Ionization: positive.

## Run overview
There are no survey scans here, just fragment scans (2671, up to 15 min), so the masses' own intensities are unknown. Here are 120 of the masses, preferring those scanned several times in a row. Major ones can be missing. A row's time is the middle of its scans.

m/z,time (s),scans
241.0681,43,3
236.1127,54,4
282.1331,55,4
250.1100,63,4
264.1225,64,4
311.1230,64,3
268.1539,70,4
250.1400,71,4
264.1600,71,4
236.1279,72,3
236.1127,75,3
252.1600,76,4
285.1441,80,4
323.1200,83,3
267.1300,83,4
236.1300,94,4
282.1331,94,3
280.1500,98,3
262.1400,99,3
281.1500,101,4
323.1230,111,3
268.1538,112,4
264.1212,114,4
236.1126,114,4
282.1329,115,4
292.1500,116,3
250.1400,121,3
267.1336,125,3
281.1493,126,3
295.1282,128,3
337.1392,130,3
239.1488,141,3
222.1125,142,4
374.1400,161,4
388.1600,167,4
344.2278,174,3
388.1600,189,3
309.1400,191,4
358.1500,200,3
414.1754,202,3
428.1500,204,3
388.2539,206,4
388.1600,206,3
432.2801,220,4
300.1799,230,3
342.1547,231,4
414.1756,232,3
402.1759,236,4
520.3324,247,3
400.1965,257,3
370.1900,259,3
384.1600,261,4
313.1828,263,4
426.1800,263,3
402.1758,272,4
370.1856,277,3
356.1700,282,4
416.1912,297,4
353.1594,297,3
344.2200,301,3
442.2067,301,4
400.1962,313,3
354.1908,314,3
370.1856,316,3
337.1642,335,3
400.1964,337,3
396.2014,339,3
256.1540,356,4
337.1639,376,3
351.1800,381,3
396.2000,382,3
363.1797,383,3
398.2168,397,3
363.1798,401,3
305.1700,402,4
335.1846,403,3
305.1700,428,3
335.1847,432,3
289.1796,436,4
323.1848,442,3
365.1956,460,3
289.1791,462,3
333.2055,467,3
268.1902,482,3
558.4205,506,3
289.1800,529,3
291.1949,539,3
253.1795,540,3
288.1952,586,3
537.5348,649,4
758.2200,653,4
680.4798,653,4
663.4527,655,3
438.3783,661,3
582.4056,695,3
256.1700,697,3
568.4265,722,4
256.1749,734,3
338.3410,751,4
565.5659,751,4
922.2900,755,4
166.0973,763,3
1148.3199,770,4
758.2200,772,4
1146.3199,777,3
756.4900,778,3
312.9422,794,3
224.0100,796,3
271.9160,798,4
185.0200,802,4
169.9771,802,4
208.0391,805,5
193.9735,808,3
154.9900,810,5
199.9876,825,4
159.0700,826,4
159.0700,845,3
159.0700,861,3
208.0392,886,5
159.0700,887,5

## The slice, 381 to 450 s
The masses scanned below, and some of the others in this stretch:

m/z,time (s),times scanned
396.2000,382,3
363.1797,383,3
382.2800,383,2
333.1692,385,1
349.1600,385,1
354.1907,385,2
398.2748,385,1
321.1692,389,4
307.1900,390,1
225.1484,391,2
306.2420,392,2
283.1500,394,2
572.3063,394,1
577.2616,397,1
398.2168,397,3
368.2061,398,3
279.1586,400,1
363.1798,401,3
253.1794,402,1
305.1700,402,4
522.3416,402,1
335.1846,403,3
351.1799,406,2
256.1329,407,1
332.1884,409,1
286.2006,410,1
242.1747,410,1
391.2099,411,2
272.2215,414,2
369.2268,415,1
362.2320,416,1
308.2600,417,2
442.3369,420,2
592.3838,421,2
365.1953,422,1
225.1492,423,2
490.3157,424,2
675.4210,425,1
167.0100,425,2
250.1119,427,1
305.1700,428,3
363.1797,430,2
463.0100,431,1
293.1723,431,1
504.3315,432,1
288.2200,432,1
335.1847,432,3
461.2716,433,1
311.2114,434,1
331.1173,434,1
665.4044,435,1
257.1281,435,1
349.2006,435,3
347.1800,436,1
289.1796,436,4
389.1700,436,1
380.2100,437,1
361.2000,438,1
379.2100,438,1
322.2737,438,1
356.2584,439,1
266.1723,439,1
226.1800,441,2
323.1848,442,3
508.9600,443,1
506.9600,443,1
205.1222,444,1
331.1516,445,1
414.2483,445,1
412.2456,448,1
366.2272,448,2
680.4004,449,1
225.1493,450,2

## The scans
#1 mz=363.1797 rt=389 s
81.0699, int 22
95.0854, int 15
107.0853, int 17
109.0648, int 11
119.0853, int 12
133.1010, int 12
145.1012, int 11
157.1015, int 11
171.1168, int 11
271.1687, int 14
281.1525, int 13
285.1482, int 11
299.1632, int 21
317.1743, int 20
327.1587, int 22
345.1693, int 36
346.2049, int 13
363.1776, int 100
The ion is C20H27O6+.
Assigned peaks: 81.0699 C6H9+; 95.0854 C7H11+; 107.0853 C8H11+; 109.0648 C7H9O+; 119.0853 C9H11+; 157.1015 C12H13+; 171.1168 C13H15+ (C7H12O6 lost); 271.1687 C18H23O2+ (C2H4O4 lost); 281.1525 C19H21O2+; 285.1482 C18H21O3+ (C2H6O3 lost); 299.1632 C19H23O3+ (CH2O2 + H2O lost); 317.1743 C19H25O4+ (CH2O2 lost); 327.1587 C20H23O4+ (2 H2O lost); 345.1693 C20H25O5+ (H2O lost); 363.1776 C20H27O6+ precursor

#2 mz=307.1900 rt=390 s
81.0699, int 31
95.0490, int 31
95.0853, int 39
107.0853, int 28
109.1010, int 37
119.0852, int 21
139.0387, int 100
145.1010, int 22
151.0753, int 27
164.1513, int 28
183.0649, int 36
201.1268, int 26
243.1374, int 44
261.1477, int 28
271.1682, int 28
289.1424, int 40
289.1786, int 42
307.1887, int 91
The ion is C18H27O4+.
Assigned peaks: 81.0699 C6H9+; 95.0490 C6H7O+; 95.0853 C7H11+; 107.0853 C8H11+; 109.1010 C8H13+ (C10H14O4 lost); 119.0852 C9H11+ (C9H16O4 lost); 139.0387 C7H7O3+ (C11H20O lost); 151.0753 C9H11O2+ (C9H16O2 lost); 183.0649 C9H11O4+ (C9H16 lost); 201.1268 C14H17O+ (C4H10O3 lost); 243.1374 C16H19O2+; 261.1477 C16H21O3+ (C2H6O lost); 271.1682 C18H23O2+ (2 H2O lost); 289.1786 C18H25O3+ (H2O lost); 307.1887 C18H27O4+ precursor

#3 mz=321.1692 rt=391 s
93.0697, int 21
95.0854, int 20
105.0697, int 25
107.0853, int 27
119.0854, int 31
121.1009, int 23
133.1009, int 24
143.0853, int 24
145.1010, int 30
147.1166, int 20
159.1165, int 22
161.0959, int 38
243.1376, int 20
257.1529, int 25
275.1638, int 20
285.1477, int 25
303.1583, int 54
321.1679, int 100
Likely formula C18H24O5 ([M+H]+, ion C18H25O5+).
Assigned peaks: 93.0697 C7H9+; 95.0854 C7H11+; 105.0697 C8H9+; 107.0853 C8H11+; 119.0854 C9H11+; 143.0853 C11H11+ (C7H14O5 lost); 147.1166 C11H15+ (C7H10O5 lost); 161.0959 C11H13O+ (C7H12O4 lost); 243.1376 C16H19O2+ (C2H6O3 lost); 257.1529 C17H21O2+ (CH2O2 + H2O lost); 275.1638 C17H23O3+ (CH2O2 lost); 285.1477 C18H21O3+ (2 H2O lost); 303.1583 C18H23O4+ (H2O lost); 321.1679 C18H25O5+ precursor

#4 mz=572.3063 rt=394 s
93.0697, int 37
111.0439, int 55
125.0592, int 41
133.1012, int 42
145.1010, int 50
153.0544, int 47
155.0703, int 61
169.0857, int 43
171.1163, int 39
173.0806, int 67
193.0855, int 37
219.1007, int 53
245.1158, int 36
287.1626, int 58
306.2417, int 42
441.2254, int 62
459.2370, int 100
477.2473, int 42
The ion is C28H46NO11+.
Assigned peaks: 93.0697 C7H9+; 111.0439 C6H7O2+; 125.0592 C7H9O2+; 153.0544 C8H9O3+; 155.0703 C8H11O3+; 169.0857 C9H13O3+; 171.1163 C13H15+; 173.0806 C8H13O4+; 193.0855 C11H13O3+; 219.1007 C13H15O3+; 245.1158 C15H17O3+; 287.1626 C18H23O3+; 306.2417 C19H32NO2+; 441.2254 C26H33O6+; 459.2370 C26H35O7+; 477.2473 C26H37O8+

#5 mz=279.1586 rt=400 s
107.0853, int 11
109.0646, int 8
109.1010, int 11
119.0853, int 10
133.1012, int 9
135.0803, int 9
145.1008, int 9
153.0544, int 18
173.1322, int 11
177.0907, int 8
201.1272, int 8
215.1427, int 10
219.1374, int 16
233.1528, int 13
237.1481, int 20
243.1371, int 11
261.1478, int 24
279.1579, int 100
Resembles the [M+H-H2O]+ spectrum of artemisinin (CC1CCC2C(C)C(=O)OC3OC4(C)CCC1C32OO4, m/z 265.1434); the precursor differs by +CH2. That gives C16H23O4+. The formula is firmer than the structure.
Assigned peaks: 107.0853 C8H11+ (C8H12O4 lost); 109.0646 C7H9O+ (C9H14O3 lost); 109.1010 C8H13+ (C8H10O4 lost); 119.0853 C9H11+ (C7H12O4 lost); 135.0803 C9H11O+ (C7H12O3 lost); 173.1322 C13H17+ (C3H6O4 lost); 177.0907 C11H13O2+ (C5H10O2 lost); 201.1272 C14H17O+ (C2H6O3 lost); 215.1427 C15H19O+ (CH2O2 + H2O lost); 219.1374 C14H19O2+ (C2H4O2 lost); 233.1528 C15H21O2+ (CH2O2 lost); 237.1481 C14H21O3+ (C2H2O lost); 243.1371 C16H19O2+ (2 H2O lost); 261.1478 C16H21O3+ (H2O lost); 279.1579 C16H23O4+ precursor

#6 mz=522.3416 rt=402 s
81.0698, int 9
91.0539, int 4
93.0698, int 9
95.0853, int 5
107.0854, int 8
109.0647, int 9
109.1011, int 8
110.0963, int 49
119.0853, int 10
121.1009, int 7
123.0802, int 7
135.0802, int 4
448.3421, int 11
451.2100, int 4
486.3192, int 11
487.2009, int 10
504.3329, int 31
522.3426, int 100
Likely formula C29H47NO7 ([M+H]+, ion C29H48NO7+).
Assigned peaks: 81.0698 C6H9+; 91.0539 C7H7+; 93.0698 C7H9+; 95.0853 C7H11+; 107.0854 C8H11+; 109.0647 C7H9O+; 109.1011 C8H13+; 110.0963 C7H12N+; 119.0853 C9H11+; 123.0802 C8H11O+; 135.0802 C9H11O+; 448.3421 C27H46NO4+ (C2H2O3 lost); 486.3192 C29H44NO5+ (2 H2O lost); 522.3426 C29H48NO7+ precursor

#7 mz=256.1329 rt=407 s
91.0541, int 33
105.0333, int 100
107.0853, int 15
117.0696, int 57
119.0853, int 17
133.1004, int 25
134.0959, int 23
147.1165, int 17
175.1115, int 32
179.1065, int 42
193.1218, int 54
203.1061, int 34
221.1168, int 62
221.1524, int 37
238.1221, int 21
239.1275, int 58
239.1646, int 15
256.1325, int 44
Likely formula C16H17NO2 ([M+H]+, ion C16H18NO2+). Class: Benzene and substituted derivatives.
Chance of each structure for C16H17NO2 [M+H]+: N-Benzoyl-L-phenylalaninol, O=C(NC(CO)Cc1ccccc1)c1ccccc1: 0.11; not listed: 0.89
Assigned peaks: 91.0541 C7H7+ (C9H11NO2 lost); 105.0333 C7H5O+ (C9H13NO lost); 107.0853 C8H11+ (C8H7NO2 lost); 117.0696 C9H9+ (C7H9NO2 lost); 119.0853 C9H11+ (C7H7NO2 lost); 134.0959 C9H12N+ (C7H6O2 lost); 147.1165 C11H15+ (C5H3NO2 lost); 175.1115 C12H15O+ (C4H3NO lost); 179.1065 C11H15O2+ (C5H3N lost); 203.1061 C13H15O2+ (C3H3N lost); 238.1221 C16H16NO+ (H2O lost); 256.1325 C16H18NO2+ precursor

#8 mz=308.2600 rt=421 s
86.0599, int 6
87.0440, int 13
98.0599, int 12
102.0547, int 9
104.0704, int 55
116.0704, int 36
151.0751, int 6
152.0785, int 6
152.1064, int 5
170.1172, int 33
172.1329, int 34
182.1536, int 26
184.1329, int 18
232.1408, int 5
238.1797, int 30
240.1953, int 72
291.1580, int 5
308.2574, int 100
Best ion formula, uncertain: C19H34NO2+.
Assigned peaks: 86.0599 C4H8NO+; 87.0440 C4H7O2+; 98.0599 C5H8NO+; 102.0547 C4H8NO2+; 104.0704 C4H10NO2+; 116.0704 C5H10NO2+ (C14H24 lost); 151.0751 C9H11O2+ (C10H23N lost); 152.1064 C9H14NO+ (C10H20O lost); 170.1172 C9H16NO2+ (C10H18 lost); 172.1329 C9H18NO2+ (C10H16 lost); 182.1536 C11H20NO+ (C8H14O lost); 184.1329 C10H18NO2+ (C9H16 lost); 238.1797 C14H24NO2+ (C5H10 lost); 240.1953 C14H26NO2+ (C5H8 lost); 308.2574 C19H34NO2+ precursor

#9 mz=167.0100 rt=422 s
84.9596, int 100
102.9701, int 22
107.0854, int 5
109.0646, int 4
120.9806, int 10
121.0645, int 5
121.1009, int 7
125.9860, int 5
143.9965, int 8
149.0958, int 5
Probably not a sample metabolite as such: calcium adduct ion, CaC3H8N2O2Na+.

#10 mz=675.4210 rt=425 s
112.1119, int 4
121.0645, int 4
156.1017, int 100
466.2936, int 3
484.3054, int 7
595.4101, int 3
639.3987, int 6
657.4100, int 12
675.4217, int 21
Precursor loses H2O to 657.4100. Formula candidates: C37H59N2O9+ 0.73. If right, neutral C37H58N2O9, [M+H]+. If C37H59N2O9+: fragment formulas: 657.4100 C37H57N2O8+, 639.3987 C37H55N2O7+, 484.3054 C29H42NO5+, 156.1017 C8H14NO2+.

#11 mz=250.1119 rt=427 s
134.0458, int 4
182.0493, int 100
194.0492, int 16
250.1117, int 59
[M+H]+ of C11H15N5S; best candidate, uncertain: N-(3-methylbut-2-enyl)-2-methylsulfanyl-7H-purin-6-amine, CSc1nc(NCC=C(C)C)c2[nH]cnc2n1.
Chance of each structure for C11H15N5S [M+H]+: N-(3-methylbut-2-enyl)-2-methylsulfanyl-7H-purin-6-amine, CSc1nc(NCC=C(C)C)c2[nH]cnc2n1: 0.60; not listed: 0.40
Assigned peaks: 182.0493 C6H8N5S+ (C5H8 lost); 194.0492 C7H8N5S+ (C4H8 lost); 250.1117 C11H16N5S+ precursor

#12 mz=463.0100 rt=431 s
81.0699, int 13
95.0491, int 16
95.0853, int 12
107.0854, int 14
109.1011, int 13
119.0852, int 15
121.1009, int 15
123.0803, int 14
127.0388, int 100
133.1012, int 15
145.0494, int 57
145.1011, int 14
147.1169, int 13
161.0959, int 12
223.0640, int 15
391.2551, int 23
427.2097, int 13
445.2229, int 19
Small ions: 147.1169 C11H15+, 145.0494 C6H9O4+, 127.0388 C6H7O3+, 123.0803 C8H11O+, 119.0852 C9H11+, 109.1011 C8H13+, 107.0854 C8H11+, 95.0853 C7H11+, 95.0491 C6H7O+, 81.0699 C6H9+.

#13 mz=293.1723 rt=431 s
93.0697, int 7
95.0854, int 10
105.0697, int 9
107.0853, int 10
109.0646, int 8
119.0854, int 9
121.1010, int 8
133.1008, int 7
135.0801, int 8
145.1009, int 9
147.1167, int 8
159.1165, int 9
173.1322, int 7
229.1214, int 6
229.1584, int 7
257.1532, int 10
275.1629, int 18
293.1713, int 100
Likely formula C15H26O4 ([M+Na]+, ion C15H26NaO4+). Another ion of the same compound would help confirm this.
Assigned peaks: 93.0697 C7H9+; 95.0854 C7H11+ (C8H15NaO4 lost); 105.0697 C8H9+; 107.0853 C8H11+ (C7H15NaO4 lost); 109.0646 C7H9O+ (C8H17NaO3 lost); 119.0854 C9H11+; 135.0801 C9H11O+; 147.1167 C11H15+; 173.1322 C13H17+; 293.1713 C15H26NaO4+ precursor

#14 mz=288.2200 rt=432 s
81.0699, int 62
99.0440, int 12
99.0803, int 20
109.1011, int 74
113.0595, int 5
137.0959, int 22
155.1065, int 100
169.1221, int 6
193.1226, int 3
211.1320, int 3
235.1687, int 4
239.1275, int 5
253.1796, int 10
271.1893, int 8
Small ions: 109.1011 C8H13+, 81.0699 C6H9+.

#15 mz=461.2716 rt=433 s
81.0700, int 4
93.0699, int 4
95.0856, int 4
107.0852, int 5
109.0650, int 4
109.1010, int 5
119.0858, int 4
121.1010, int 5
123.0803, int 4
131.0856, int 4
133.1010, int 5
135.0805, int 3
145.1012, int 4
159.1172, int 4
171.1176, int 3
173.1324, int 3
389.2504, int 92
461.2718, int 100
Best ion formula, uncertain: C19H37N6O7+. The call may need more than this one scan.
Chance of each structure for C19H33N5O7 [M+NH4]+: CC(=O)NC(C)C(=O)NC(C)C(=O)NC(C)C(=O)NC(C(=O)NC(C)C(=O)O)C(C)C (in silico): 0.10; not listed: 0.90
Assigned peaks: 95.0856 C7H11+; 107.0852 C8H11+; 109.1010 C8H13+; 119.0858 C9H11+; 389.2504 C16H33N6O5+ (C3H4O2 lost); 461.2718 C19H37N6O7+ precursor

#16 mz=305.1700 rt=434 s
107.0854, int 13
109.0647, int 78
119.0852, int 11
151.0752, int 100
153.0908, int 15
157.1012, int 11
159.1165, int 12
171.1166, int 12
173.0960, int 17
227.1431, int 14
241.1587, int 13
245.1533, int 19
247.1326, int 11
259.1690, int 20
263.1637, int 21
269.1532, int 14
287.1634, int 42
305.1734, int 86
Probably not a sample metabolite as such: calcium adduct ion, CaC13H31NO2S+.

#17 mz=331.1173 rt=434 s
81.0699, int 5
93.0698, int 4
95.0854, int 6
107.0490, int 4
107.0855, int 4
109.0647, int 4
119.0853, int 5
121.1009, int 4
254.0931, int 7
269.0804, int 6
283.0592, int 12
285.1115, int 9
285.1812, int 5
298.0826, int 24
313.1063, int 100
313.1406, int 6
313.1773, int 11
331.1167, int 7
Likely formula C18H18O6 ([M+H]+, ion C18H19O6+).
Assigned peaks: 81.0699 C6H9+; 93.0698 C7H9+; 95.0854 C7H11+; 107.0490 C7H7O+; 107.0855 C8H11+; 109.0647 C7H9O+; 119.0853 C9H11+; 269.0804 C16H13O4+ (C2H6O2 lost); 283.0592 C16H11O5+; 285.1115 C17H17O4+ (CH2O2 lost); 298.0826 C17H14O5+•; 313.1063 C18H17O5+ (H2O lost); 331.1167 C18H19O6+ precursor

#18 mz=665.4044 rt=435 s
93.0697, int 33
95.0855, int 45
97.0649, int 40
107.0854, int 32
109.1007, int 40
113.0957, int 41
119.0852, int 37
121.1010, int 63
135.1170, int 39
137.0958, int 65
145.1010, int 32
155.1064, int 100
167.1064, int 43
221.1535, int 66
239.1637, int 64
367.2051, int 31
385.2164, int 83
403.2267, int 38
Best ion formula, uncertain: C40H57O8+.
Assigned peaks: 93.0697 C7H9+; 95.0855 C7H11+; 97.0649 C6H9O+; 107.0854 C8H11+; 109.1007 C8H13+; 113.0957 C7H13O+; 119.0852 C9H11+; 135.1170 C10H15+; 137.0958 C9H13O+; 155.1064 C9H15O2+; 167.1064 C10H15O2+; 221.1535 C14H21O2+; 239.1637 C14H23O3+; 385.2164 C27H29O2+; 403.2267 C27H31O3+

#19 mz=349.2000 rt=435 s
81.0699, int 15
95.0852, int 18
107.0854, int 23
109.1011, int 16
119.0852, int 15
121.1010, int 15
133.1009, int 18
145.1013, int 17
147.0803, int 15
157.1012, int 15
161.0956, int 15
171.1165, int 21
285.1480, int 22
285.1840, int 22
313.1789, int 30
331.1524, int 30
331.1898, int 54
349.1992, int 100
Likely formula C20H28O5 ([M+H]+, ion C20H29O5+).
Assigned peaks: 81.0699 C6H9+; 95.0852 C7H11+; 107.0854 C8H11+; 109.1011 C8H13+; 119.0852 C9H11+; 147.0803 C10H11O+; 157.1012 C12H13+ (C8H16O5 lost); 161.0956 C11H13O+ (C9H16O4 lost); 171.1165 C13H15+ (C7H14O5 lost); 285.1480 C18H21O3+; 285.1840 C19H25O2+ (CH2O2 + H2O lost); 313.1789 C20H25O3+ (2 H2O lost); 331.1898 C20H27O4+ (H2O lost); 349.1992 C20H29O5+ precursor

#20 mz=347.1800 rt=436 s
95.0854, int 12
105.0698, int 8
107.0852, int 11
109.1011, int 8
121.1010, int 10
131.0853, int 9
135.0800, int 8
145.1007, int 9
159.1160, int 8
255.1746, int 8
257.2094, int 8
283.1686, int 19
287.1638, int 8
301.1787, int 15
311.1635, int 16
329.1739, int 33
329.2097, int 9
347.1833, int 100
Small ions: 135.0800 C9H11O+, 131.0853 C10H11+, 109.1011 C8H13+, 107.0852 C8H11+, 105.0698 C8H9+, 95.0854 C7H11+.

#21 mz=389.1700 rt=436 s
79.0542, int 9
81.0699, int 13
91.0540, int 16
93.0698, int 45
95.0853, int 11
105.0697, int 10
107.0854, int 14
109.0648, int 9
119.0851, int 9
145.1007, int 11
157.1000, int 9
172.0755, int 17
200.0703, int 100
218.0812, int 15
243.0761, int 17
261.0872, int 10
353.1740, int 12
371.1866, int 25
Formula candidates: C20H25N2O6+ 0.61. If right, neutral C20H24N2O6, [M+H]+. If C20H25N2O6+: assigned ions: 261.0872 C13H13N2O4+, 243.0761 C13H11N2O3+, 218.0812 C12H12NO3+, 200.0703 C12H10NO2+, 172.0755 C11H10NO+, 157.1000 C12H13+, 119.0851 C9H11+, 109.0648 C7H9O+, 107.0854 C8H11+, 105.0697 C8H9+, 95.0853 C7H11+, 93.0698 C7H9+, 91.0540 C7H7+, 81.0699 C6H9+, 79.0542 C6H7+.

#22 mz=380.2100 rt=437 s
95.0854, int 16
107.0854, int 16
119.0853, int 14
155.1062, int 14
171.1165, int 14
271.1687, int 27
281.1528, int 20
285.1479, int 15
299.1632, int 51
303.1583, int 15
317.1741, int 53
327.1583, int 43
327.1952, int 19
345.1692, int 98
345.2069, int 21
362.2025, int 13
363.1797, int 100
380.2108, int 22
Small ions: 171.1165 C13H15+, 155.1062 C9H15O2+, 119.0853 C9H11+, 107.0854 C8H11+, 95.0854 C7H11+.

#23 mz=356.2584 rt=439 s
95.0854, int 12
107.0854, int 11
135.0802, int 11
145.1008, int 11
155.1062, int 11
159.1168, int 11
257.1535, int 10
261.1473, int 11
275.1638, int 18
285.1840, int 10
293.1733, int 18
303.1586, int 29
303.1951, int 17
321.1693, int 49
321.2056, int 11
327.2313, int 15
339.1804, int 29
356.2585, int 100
The ion is C23H34NO2+. This scan alone may not settle the call.
Assigned peaks: 95.0854 C7H11+; 107.0854 C8H11+; 135.0802 C9H11O+; 155.1062 C9H15O2+; 257.1535 C17H21O2+ (C6H13N lost); 285.1840 C19H25O2+ (C4H9N lost); 327.2313 C22H31O2+ (CH3N lost); 356.2585 C23H34NO2+ precursor

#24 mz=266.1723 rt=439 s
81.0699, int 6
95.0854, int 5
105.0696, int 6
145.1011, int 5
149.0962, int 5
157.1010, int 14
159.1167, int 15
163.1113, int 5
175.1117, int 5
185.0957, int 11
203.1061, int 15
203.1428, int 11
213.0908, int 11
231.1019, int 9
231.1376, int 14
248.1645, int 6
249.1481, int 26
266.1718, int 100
Best ion formula, uncertain: C13H25NNaO3+. Another ion of the same compound would help confirm this.

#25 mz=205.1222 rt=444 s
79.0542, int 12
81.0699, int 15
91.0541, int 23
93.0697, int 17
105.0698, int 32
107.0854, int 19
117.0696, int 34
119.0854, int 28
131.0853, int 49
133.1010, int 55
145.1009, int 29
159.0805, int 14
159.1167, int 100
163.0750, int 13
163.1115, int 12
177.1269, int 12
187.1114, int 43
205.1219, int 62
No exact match. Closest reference: parthenolide, C=C1C(=O)OC2C1CCC(C)=CCCC1(C)OC21 ([M+H-H2O]+ 231.1380), shifted by -26.0157 (-C2H2). Ion formula C13H17O2+. Treat the relationship as a lead only.
Assigned peaks: 79.0542 C6H7+ (C7H10O2 lost); 81.0699 C6H9+ (C7H8O2 lost); 91.0541 C7H7+ (C6H10O2 lost); 93.0697 C7H9+ (C6H8O2 lost); 105.0698 C8H9+ (C5H8O2 lost); 107.0854 C8H11+ (C5H6O2 lost); 117.0696 C9H9+ (C4H8O2 lost); 119.0854 C9H11+ (C4H6O2 lost); 131.0853 C10H11+ (C3H6O2 lost); 159.0805 C11H11O+ (C2H6O lost); 163.0750 C10H11O2+ (C3H6 lost); 163.1115 C11H15O+ (C2H2O lost); 177.1269 C12H17O+ (CO lost); 187.1114 C13H15O+ (H2O lost); 205.1219 C13H17O2+ precursor

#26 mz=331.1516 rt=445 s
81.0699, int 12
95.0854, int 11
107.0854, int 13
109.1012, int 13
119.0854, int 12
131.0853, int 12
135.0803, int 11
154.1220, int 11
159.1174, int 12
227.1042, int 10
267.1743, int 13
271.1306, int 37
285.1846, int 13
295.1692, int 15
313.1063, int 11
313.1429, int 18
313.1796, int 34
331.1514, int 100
Likely formula C17H24O5 ([M+Na]+, ion C17H24NaO5+).
Assigned peaks: 81.0699 C6H9+; 95.0854 C7H11+; 107.0854 C8H11+; 109.1012 C8H13+; 119.0854 C9H11+; 131.0853 C10H11+; 135.0803 C9H11O+ (C8H13NaO4 lost); 227.1042 C13H16NaO2+ (C4H8O3 lost); 271.1306 C15H20NaO3+ (C2H4O2 lost); 331.1514 C17H24NaO5+ precursor

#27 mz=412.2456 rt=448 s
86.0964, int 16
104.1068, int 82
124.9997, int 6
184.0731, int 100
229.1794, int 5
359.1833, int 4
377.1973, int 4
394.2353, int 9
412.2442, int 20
Lipid: LPC 10:0 (C18H38NO7P, [M+H]+). The spectrum gives chain length, not branching or attachment site.
Assigned peaks: 86.0964 C5H12N+; 104.1068 C5H14NO+; 124.9997 C2H6O4P+; 184.0731 C5H15NO4P+; 229.1794 C13H25O3+ (C5H14NO4P lost); 394.2353 C18H37NO6P+ (H2O lost); 412.2442 C18H39NO7P+ precursor

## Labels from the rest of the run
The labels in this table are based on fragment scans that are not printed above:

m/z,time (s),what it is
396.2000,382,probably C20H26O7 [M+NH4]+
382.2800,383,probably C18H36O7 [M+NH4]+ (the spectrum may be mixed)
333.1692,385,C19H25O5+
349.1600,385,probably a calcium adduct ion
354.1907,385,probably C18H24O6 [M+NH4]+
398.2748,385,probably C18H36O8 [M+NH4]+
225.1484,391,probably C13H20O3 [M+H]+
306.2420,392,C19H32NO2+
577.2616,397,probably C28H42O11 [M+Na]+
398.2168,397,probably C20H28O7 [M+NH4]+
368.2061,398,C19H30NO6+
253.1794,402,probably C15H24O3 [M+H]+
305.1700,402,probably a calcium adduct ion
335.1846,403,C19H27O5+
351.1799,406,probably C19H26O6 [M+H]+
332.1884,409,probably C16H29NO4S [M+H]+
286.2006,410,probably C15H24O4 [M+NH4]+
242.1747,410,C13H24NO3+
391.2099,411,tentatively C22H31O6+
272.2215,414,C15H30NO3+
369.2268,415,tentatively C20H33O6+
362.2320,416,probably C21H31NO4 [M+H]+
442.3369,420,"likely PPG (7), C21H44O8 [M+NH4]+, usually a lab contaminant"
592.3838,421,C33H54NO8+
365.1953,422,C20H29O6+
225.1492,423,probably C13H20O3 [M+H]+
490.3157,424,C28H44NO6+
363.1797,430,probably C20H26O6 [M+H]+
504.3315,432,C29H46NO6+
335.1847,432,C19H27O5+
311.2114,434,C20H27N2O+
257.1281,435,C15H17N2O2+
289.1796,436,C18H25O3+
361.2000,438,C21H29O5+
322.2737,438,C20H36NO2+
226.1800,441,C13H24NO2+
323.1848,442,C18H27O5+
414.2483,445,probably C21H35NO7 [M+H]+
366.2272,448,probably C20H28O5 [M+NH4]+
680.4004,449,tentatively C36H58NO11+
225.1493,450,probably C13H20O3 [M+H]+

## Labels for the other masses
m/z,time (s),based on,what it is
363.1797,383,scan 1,C20H27O6+
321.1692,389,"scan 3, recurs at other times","probably C18H24O5 [M+H]+ (perhaps background, or a peak's tail)"
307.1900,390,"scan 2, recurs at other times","C18H27O4+ (perhaps background, or a peak's tail)"
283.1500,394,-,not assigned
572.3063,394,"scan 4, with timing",probably [M+NH4]+ of the molecule that gives 577.2616 (C28H42O11)
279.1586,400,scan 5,C16H23O4+
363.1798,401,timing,probably [M+H-H2O]+ of the molecule that gives 398.2168 (C20H28O7)
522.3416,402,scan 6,probably C29H47NO7 [M+H]+
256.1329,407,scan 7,probably C16H17NO2 [M+H]+
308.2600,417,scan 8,tentatively C19H34NO2+
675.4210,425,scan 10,not assigned
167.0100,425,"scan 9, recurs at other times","probably a calcium adduct ion (perhaps background, or a peak's tail)"
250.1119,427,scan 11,"tentatively N-(3-methylbut-2-enyl)-2-methylsulfanyl-7H-purin-6-amine, C11H15N5S [M+H]+"
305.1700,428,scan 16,probably a calcium adduct ion
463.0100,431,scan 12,not assigned
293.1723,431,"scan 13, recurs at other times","probably C15H26O4 [M+Na]+ (perhaps background, or a peak's tail)"
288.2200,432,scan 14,not assigned
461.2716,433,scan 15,tentatively C19H37N6O7+
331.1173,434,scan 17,probably C18H18O6 [M+H]+
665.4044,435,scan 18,tentatively C40H57O8+
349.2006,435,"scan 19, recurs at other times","probably C20H28O5 [M+H]+ (perhaps background, or a peak's tail)"
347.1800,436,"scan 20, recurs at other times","not assigned (perhaps background, or a peak's tail)"
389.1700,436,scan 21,not assigned
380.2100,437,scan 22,not assigned
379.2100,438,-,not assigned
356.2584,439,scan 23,probably C23H34NO2+
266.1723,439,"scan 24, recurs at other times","tentatively C13H25NNaO3+ (perhaps background, or a peak's tail)"
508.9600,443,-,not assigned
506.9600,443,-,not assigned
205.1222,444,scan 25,C13H17O2+
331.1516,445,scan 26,probably C17H24O5 [M+Na]+
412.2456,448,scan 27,"LPC 10:0, C18H38NO7P [M+H]+"

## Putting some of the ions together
- At 397 s, 2 masses probably come from one molecule, C28H42O11: 577.2616 [M+Na]+ and 572.3063 [M+NH4]+.
- At 397 s, 2 masses probably come from one molecule, C20H28O7: 398.2168 [M+NH4]+ and 363.1798 [M+H-H2O]+.